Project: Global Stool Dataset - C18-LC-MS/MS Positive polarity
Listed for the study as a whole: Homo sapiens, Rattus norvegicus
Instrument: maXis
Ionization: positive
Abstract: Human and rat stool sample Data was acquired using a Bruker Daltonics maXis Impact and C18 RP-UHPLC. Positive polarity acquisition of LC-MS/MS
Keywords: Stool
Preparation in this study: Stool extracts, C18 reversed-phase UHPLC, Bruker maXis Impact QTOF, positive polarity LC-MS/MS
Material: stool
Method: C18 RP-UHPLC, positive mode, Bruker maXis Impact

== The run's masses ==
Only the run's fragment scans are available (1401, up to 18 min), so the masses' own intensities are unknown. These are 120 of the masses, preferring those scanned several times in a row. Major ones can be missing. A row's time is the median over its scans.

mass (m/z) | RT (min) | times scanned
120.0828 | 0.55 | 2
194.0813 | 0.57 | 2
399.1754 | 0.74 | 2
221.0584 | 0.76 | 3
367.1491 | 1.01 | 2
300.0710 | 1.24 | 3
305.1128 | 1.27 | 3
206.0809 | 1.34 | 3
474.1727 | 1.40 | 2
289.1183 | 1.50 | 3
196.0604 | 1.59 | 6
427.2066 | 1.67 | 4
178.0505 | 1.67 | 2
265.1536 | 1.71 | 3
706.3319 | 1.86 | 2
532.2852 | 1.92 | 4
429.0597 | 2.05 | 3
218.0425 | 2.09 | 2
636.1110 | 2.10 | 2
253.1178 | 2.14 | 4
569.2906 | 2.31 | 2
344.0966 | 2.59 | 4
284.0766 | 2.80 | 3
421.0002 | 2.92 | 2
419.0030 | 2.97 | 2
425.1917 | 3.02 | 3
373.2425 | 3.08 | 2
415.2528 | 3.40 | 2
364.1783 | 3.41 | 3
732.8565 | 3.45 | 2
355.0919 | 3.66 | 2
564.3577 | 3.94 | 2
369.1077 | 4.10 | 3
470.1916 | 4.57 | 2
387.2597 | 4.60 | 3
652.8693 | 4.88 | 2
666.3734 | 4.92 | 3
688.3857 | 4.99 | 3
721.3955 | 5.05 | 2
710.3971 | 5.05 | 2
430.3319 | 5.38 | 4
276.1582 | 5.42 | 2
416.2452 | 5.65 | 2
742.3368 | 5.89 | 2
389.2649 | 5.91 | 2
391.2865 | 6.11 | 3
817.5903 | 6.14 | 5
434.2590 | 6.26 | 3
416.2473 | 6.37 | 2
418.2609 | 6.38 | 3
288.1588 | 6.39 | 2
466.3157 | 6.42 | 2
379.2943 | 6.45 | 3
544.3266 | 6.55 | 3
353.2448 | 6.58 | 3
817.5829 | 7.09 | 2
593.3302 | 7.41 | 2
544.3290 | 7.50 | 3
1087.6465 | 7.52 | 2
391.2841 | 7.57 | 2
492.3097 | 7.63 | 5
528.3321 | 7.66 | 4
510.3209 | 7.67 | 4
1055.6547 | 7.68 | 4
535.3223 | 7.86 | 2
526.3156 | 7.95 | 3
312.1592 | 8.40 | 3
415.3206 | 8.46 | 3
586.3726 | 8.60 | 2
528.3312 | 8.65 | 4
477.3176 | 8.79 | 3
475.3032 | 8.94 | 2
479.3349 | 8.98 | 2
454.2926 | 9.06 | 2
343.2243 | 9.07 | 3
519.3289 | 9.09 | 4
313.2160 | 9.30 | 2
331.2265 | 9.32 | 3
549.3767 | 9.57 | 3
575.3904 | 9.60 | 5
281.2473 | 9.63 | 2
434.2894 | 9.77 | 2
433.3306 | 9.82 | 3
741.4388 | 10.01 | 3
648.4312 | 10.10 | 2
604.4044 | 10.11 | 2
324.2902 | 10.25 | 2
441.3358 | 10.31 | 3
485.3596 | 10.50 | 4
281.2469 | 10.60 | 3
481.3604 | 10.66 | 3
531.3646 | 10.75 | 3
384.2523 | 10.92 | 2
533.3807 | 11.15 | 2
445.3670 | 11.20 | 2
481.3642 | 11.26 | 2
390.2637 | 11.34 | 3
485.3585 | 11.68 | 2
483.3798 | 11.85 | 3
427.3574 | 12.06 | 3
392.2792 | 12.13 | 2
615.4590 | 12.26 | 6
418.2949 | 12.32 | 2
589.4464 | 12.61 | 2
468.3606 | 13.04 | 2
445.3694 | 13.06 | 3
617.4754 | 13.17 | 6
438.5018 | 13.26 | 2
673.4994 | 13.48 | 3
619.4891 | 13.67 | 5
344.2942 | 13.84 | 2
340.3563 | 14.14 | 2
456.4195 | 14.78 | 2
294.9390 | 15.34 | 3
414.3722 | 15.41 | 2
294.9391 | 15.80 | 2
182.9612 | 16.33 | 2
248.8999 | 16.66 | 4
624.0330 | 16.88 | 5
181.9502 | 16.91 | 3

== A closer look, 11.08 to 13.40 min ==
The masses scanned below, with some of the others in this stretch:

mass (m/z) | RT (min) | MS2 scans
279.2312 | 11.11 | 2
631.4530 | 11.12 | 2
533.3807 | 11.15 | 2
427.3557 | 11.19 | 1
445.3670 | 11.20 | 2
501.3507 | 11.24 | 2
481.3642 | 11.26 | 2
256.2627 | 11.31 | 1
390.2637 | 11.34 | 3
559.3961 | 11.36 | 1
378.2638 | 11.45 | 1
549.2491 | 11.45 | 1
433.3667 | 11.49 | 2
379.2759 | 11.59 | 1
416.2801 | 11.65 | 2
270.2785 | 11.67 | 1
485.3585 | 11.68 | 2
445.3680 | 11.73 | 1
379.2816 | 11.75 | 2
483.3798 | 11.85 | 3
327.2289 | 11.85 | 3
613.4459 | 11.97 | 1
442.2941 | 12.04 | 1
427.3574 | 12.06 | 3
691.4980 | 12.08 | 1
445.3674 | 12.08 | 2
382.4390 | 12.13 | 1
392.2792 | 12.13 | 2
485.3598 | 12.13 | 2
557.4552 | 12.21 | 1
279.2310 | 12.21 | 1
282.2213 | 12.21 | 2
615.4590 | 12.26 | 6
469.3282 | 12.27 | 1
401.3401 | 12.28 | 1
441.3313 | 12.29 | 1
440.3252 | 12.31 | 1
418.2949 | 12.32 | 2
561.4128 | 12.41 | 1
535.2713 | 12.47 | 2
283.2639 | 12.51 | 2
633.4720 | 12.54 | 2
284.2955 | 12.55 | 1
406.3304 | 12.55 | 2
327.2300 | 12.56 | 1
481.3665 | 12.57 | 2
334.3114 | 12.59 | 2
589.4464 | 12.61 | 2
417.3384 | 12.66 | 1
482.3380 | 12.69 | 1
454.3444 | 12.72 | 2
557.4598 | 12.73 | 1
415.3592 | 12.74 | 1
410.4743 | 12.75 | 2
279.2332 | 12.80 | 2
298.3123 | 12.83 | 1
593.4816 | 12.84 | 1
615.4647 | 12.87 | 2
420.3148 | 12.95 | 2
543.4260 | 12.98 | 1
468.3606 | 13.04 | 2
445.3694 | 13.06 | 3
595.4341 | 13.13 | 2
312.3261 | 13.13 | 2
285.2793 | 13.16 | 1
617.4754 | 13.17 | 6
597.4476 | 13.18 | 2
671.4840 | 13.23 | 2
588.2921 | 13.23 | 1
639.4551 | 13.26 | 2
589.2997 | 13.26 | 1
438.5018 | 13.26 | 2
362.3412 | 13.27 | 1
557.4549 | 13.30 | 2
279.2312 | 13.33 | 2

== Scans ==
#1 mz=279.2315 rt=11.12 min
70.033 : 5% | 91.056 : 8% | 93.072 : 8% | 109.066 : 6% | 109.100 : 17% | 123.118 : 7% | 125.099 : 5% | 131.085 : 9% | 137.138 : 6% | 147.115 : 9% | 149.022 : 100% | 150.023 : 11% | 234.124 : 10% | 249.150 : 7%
The ion is C18H31O2+. A better scan would help confirm this. Much of the strong signal is not assigned to this ion.

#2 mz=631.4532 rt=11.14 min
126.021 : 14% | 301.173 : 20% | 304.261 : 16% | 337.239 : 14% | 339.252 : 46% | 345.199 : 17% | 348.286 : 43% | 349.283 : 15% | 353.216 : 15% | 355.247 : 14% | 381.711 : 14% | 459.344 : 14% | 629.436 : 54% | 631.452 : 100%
Tentative formulas, best first: C33H63N2O9+, score 0.15.

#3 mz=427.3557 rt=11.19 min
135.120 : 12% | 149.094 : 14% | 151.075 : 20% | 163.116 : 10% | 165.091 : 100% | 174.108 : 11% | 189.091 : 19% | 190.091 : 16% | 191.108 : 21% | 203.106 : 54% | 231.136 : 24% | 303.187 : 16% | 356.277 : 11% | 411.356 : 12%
Ion formula probably C29H47O2+.
Peak formulas, by exact mass:
  231.136 = C15H19O2+
  203.106 = C13H15O2+
  191.108 = C12H15O2+
  189.091 = C12H13O2+
  165.091 = C10H13O2+
  151.075 = C9H11O2+
  149.094 = C10H13O+

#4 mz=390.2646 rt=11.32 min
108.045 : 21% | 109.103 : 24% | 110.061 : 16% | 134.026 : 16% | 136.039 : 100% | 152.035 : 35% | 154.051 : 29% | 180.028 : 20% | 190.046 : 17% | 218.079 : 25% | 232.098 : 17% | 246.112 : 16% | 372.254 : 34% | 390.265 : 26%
Ion formula probably C23H36NO4+.
Peak formulas, by exact mass:
  390.265 = C23H36NO4+ precursor
  372.254 = C23H34NO3+
  246.112 = C14H16NO3+
  232.098 = C13H14NO3+
  218.079 = C12H12NO3+
  180.028 = C8H6NO4+
  136.039 = C7H6NO2+
  108.045 = C6H6NO+

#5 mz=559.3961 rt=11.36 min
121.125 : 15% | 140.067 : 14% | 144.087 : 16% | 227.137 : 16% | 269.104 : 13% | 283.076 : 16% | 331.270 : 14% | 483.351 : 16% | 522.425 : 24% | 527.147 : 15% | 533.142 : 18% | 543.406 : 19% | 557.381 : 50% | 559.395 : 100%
Not annotated.

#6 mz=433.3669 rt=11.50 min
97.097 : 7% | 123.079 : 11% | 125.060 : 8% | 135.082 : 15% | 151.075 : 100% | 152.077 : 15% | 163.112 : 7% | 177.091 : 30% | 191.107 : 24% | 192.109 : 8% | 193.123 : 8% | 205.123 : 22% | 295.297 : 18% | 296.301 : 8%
Ion formula probably C28H49O3+.
Peak formulas, by exact mass:
  295.297 = C20H39O+
  205.123 = C13H17O2+
  193.123 = C12H17O2+
  191.107 = C12H15O2+
  177.091 = C11H13O2+
  163.112 = C11H15O+
  151.075 = C9H11O2+
  125.060 = C7H9O2+
  123.079 = C8H11O+
Ranked candidates for C28H48O3 [M+H]+:
  13'-Hydroxy-gamma-tocopherol, Cc1c(O)cc2c(c1C)OC(C)(CCCC(C)CCCC(C)CCCC(C)CO)CC2: 0.19
  something else: 0.81

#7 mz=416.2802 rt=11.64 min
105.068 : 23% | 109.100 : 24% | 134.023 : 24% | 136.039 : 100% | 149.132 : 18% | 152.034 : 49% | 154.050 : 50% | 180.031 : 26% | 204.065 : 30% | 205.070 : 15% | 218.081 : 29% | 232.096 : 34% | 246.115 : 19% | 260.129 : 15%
Likely formula C25H37NO4 ([M+H]+, ion C25H38NO4+). Class: Benzene and substituted derivatives.
Peak formulas, by exact mass:
  260.129 = C15H18NO3+
  232.096 = C13H14NO3+
  218.081 = C12H12NO3+
  204.065 = C11H10NO3+
  154.050 = C7H8NO3+
  152.034 = C7H6NO3+
  149.132 = C11H17+
  136.039 = C7H6NO2+
  134.023 = C7H4NO2+
  109.100 = C8H13+
  105.068 = C8H9+

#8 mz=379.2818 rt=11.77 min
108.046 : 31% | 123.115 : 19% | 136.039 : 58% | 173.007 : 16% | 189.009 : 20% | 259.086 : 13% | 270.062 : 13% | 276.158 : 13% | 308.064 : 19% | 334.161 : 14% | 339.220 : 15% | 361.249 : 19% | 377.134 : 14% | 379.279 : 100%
No annotation.

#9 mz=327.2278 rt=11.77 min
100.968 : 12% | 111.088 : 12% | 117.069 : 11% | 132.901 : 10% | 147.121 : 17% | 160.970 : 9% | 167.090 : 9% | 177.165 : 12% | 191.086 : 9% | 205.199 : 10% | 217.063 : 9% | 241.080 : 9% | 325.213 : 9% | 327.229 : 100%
Ion formula probably C20H32NaO2+. A better scan would help confirm this.

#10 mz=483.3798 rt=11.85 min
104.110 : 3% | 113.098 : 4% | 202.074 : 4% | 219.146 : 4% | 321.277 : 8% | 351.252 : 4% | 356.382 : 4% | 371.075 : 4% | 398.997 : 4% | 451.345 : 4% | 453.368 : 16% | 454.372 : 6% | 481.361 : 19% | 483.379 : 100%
Neutral losses: CH2O to 453.368. Tentative formulas, best first: C27H51N2O5+, score 0.12.

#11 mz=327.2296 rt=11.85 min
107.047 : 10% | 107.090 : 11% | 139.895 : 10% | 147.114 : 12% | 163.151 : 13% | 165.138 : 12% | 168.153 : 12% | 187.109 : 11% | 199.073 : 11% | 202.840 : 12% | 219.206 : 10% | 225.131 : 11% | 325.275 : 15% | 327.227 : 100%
Ion formula probably C20H32NaO2+. A better scan would help confirm this.

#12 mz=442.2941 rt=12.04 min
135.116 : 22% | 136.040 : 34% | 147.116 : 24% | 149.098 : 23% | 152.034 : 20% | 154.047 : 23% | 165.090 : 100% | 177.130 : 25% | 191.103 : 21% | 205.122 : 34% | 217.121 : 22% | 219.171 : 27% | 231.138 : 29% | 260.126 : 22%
Low-mass fragments fit 147.116 C11H15+.

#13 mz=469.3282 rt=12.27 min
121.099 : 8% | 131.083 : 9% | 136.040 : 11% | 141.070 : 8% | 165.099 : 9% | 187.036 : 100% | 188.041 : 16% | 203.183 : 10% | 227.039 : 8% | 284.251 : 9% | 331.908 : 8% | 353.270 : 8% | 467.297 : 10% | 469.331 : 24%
Ion formula probably C28H46NaO4+.
Peak formulas, by exact mass:
  469.331 = C28H46NaO4+ precursor
  353.270 = C21H37O4+
  187.036 = C9H8NaO3+
  141.070 = C11H9+

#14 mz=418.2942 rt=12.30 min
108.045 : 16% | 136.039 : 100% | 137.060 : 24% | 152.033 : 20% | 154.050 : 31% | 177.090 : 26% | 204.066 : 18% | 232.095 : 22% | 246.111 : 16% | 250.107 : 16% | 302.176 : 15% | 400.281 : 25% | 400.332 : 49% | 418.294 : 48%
Ion formula probably C25H40NO4+.
Peak formulas, by exact mass:
  418.294 = C25H40NO4+ precursor
  400.281 = C25H38NO3+
  302.176 = C18H24NO3+
  250.107 = C13H16NO4+
  246.111 = C14H16NO3+
  232.095 = C13H14NO3+
  204.066 = C11H10NO3+
  177.090 = C11H13O2+
  154.050 = C7H8NO3+
  152.033 = C7H6NO3+
  137.060 = C8H9O2+
  136.039 = C7H6NO2+
  108.045 = C6H6NO+

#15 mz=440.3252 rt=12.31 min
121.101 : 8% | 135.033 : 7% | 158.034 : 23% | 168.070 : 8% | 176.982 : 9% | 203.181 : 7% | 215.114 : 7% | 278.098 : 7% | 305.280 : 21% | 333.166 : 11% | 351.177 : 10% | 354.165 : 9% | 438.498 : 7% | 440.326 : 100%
Low-mass fragments fit 121.101 C9H13+.

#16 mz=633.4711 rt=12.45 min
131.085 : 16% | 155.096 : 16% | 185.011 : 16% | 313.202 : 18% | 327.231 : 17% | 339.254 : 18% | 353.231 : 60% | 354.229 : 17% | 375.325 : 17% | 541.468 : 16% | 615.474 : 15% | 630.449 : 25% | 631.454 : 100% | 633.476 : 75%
Ion formula probably C38H65O7+.

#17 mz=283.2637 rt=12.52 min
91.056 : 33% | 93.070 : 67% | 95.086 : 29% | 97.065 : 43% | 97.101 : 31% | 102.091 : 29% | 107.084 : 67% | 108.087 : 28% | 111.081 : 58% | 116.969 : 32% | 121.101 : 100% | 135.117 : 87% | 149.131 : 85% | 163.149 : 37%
The ion is C18H35O2+.

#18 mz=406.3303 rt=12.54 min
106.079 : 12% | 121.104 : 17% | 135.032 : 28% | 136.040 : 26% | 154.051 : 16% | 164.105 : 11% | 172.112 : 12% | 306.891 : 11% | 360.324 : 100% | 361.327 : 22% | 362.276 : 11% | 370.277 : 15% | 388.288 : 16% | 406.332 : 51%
Ion formula probably C25H44NO3+.
Peak formulas, by exact mass:
  406.332 = C25H44NO3+ precursor
  360.324 = C24H42NO+
  172.112 = C12H14N+
  164.105 = C10H14NO+
  136.040 = C7H6NO2+

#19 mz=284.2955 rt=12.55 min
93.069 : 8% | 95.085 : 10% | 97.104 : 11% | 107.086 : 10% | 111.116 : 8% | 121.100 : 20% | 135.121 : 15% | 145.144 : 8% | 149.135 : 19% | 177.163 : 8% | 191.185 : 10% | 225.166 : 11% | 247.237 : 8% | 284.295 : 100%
Ion formula probably C18H38NO+.

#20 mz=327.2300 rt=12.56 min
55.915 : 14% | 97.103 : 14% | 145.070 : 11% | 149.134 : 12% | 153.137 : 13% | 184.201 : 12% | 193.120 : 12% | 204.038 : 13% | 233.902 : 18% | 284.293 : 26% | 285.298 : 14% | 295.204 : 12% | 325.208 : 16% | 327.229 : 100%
Ion formula probably C20H32NaO2+. A better scan would help confirm this. Much of the strong signal is not assigned to this ion.

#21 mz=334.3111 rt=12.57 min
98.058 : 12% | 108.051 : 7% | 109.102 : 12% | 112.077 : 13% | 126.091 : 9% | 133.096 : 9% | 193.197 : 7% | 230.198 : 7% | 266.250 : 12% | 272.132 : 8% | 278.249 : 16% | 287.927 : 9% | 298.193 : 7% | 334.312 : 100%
Ion formula probably C22H40NO+.

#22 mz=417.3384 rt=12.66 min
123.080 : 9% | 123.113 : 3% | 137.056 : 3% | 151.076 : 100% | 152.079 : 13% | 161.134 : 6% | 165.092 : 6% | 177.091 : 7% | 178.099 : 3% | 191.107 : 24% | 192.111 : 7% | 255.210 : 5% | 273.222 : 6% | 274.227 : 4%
The ion is C27H45O3+. A better scan would help confirm this.
Peak formulas, by exact mass:
  273.222 = C19H29O+
  255.210 = C19H27+
  191.107 = C12H15O2+
  177.091 = C11H13O2+
  165.092 = C10H13O2+
  151.076 = C9H11O2+
  123.080 = C8H11O+
Ranked candidates for C27H44O3 [M+H]+:
  Tigogenin, CC1CCC2(OC1)OC1CC3C4CCC5CC(O)CCC5(C)C4CCC3(C)C1C2C: 0.21
  CC1=C(CCC(C)CO)OC2CC3C4CCC5CC(O)CCC5(C)C4CCC3(C)C12: 0.15
  CC1CCC2(OC1)OC1CC3C4CCC5CCC(O)CC5(C)C4CCC3(C)C1C2C: 0.06
  CC1CCC2(OC1)OC1CC3C4CCC5CCCCC5(C)C4CC(O)C3(C)C1C2C: 0.05
  CC1COC2(CC3C(CC4C5CCC6CC(O)CCC6(C)C5CCC34C)O2)C(C)C1: 0.03
  something else: 0.50

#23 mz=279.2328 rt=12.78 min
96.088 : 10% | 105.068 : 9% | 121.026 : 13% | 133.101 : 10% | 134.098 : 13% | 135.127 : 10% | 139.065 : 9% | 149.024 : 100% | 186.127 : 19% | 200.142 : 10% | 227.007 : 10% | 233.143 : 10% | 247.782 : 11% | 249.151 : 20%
Low-mass fragments fit 133.101 C10H13+.

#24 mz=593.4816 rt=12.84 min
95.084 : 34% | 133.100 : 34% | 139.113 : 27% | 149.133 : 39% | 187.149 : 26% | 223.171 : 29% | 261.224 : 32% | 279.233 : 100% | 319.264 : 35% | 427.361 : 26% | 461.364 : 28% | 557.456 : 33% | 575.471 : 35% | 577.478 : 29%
Neutral losses: H2O to 575.471, 2 H2O to 557.456. Low-mass fragments fit 149.133 C11H17+.

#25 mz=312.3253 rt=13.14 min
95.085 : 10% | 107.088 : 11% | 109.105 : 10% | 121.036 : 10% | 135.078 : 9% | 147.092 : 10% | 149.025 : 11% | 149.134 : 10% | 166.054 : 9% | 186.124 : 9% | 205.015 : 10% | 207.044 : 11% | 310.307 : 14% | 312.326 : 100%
Ion formula probably C20H42NO+. A better scan would help confirm this.

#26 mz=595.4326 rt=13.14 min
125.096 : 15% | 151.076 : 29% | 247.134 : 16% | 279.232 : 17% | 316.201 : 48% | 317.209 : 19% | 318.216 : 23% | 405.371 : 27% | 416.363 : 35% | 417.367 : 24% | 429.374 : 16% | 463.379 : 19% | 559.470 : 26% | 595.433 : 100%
Unassigned.

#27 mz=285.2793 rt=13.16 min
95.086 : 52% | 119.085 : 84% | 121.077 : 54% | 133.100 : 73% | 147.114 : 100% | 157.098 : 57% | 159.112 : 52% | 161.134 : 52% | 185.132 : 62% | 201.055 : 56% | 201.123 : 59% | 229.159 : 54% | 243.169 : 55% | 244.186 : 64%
Ion formula probably C18H37O2+. A better scan would help confirm this. Much of the strong signal is not assigned to this ion.

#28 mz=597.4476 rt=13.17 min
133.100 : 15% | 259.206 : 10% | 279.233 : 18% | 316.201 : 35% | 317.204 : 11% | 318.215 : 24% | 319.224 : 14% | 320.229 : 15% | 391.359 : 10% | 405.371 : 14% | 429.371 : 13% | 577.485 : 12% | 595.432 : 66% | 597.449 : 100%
Tentative formulas, best first: C33H61N2O7+, score 0.13.

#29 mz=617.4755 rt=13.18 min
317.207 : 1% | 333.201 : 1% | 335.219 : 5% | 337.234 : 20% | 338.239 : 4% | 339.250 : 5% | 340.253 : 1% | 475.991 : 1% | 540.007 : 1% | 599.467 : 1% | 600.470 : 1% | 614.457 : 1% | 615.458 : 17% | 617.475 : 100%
Likely formula C36H66O6 ([M+Na]+, ion C36H66NaO6+).
Peak formulas, by exact mass:
  617.475 = C36H66NaO6+ precursor
  599.467 = C36H64NaO5+

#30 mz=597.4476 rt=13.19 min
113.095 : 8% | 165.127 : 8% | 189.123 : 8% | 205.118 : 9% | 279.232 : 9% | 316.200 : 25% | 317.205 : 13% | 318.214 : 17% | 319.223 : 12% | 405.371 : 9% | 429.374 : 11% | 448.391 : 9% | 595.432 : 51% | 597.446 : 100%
Tentative formulas, best first: C33H61N2O7+, score 0.15.

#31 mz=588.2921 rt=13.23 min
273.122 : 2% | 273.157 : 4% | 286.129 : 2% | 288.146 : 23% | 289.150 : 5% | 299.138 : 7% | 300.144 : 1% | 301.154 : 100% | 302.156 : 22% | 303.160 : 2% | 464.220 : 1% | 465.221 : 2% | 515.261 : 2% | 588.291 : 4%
Tentative formulas, best first: C33H43NNaO7+, score 0.16; C30H42N3O9+, score 0.15; C28H47NO10P+, score 0.10.

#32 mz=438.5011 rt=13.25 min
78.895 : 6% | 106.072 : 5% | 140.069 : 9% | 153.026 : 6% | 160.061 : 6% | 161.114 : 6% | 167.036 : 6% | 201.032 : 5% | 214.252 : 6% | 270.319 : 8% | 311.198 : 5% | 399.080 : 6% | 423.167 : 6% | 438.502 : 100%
Ion formula probably C30H64N+. A better scan would help confirm this.

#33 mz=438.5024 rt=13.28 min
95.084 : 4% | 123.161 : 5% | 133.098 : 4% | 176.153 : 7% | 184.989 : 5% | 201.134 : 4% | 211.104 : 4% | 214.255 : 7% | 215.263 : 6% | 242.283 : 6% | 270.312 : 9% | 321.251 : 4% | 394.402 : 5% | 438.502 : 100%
Ion formula probably C30H64N+. A better scan would help confirm this.

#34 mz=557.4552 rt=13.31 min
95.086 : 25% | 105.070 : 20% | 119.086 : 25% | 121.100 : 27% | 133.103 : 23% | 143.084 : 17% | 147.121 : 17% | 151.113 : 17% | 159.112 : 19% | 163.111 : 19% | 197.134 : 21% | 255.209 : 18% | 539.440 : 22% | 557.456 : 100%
Ion formula probably C36H61O4+.

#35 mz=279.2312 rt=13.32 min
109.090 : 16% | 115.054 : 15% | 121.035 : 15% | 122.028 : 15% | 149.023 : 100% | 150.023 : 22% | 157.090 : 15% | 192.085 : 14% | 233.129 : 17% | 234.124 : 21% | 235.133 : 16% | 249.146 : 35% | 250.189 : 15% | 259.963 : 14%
Ion formula probably C18H31O2+. A better scan would help confirm this. Much of the strong signal is not assigned to this ion.

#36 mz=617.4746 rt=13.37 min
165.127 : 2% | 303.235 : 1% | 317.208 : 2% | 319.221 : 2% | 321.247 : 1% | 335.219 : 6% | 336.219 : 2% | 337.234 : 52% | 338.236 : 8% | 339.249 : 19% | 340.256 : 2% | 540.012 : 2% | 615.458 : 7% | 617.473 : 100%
Likely formula C36H66O6 ([M+Na]+, ion C36H66NaO6+).
Peak formulas, by exact mass:
  617.473 = C36H66NaO6+ precursor
  339.249 = C18H36NaO4+
  319.221 = C18H32NaO3+

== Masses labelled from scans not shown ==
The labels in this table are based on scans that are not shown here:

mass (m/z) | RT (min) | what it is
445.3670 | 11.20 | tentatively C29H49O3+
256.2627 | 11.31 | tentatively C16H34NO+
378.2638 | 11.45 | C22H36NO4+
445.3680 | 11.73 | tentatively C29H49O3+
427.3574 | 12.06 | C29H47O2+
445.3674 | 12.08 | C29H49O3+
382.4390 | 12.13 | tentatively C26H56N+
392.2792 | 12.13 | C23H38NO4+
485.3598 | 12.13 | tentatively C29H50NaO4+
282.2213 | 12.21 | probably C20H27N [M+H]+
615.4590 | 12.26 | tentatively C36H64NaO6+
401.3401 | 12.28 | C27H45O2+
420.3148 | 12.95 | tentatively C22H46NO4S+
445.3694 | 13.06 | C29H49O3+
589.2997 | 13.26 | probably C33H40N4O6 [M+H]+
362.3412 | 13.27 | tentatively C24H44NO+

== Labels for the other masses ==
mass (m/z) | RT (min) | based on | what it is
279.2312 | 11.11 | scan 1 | probably C18H31O2+ (the spectrum may be mixed)
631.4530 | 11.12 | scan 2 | unlabelled
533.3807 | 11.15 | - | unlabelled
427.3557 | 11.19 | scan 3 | tentatively C29H47O2+
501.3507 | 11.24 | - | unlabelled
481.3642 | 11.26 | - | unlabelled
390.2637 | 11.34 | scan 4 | tentatively C23H36NO4+
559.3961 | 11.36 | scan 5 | unlabelled
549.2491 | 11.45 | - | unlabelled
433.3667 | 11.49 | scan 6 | tentatively C28H49O3+
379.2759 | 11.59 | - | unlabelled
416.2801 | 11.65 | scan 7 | probably C25H37NO4 [M+H]+
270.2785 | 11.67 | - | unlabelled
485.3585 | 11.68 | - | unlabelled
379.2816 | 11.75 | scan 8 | unlabelled
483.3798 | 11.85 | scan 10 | unlabelled
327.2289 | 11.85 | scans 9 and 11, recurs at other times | tentatively C20H32NaO2+ (perhaps background, or a peak's tail)
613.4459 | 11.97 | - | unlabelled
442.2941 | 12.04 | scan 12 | unlabelled
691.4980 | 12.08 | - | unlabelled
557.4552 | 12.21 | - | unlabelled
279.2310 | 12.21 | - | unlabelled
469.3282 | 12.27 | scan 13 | tentatively C28H46NaO4+
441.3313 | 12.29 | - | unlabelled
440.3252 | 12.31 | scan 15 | unlabelled
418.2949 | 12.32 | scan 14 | tentatively C25H40NO4+
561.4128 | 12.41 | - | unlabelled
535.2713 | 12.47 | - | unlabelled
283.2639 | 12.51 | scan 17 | probably C18H35O2+
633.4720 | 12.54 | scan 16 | tentatively C38H65O7+
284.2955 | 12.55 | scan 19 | tentatively C18H38NO+
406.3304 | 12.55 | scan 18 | tentatively C25H44NO3+
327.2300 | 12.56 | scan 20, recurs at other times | tentatively C20H32NaO2+ (the spectrum may be mixed) (perhaps background, or a peak's tail)
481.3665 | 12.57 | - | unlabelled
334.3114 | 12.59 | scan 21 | tentatively C22H40NO+
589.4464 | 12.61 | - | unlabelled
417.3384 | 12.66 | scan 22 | probably C27H45O3+
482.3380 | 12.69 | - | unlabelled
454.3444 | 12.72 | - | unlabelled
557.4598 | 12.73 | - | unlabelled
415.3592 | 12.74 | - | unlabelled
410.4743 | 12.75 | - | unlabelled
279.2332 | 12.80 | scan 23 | unlabelled
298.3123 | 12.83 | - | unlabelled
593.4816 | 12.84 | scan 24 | unlabelled
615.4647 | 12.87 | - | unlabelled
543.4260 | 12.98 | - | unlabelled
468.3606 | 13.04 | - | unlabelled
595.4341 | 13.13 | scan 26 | unlabelled
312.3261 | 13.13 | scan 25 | tentatively C20H42NO+
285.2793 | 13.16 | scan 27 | tentatively C18H37O2+ (the spectrum may be mixed)
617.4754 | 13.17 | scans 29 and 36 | probably C36H66O6 [M+Na]+
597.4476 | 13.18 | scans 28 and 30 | unlabelled
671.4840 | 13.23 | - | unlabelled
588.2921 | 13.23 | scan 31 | unlabelled
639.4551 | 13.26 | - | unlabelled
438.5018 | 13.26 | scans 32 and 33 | tentatively C30H64N+
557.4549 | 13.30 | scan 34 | tentatively C36H61O4+
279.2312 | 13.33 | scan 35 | tentatively C18H31O2+ (the spectrum may be mixed)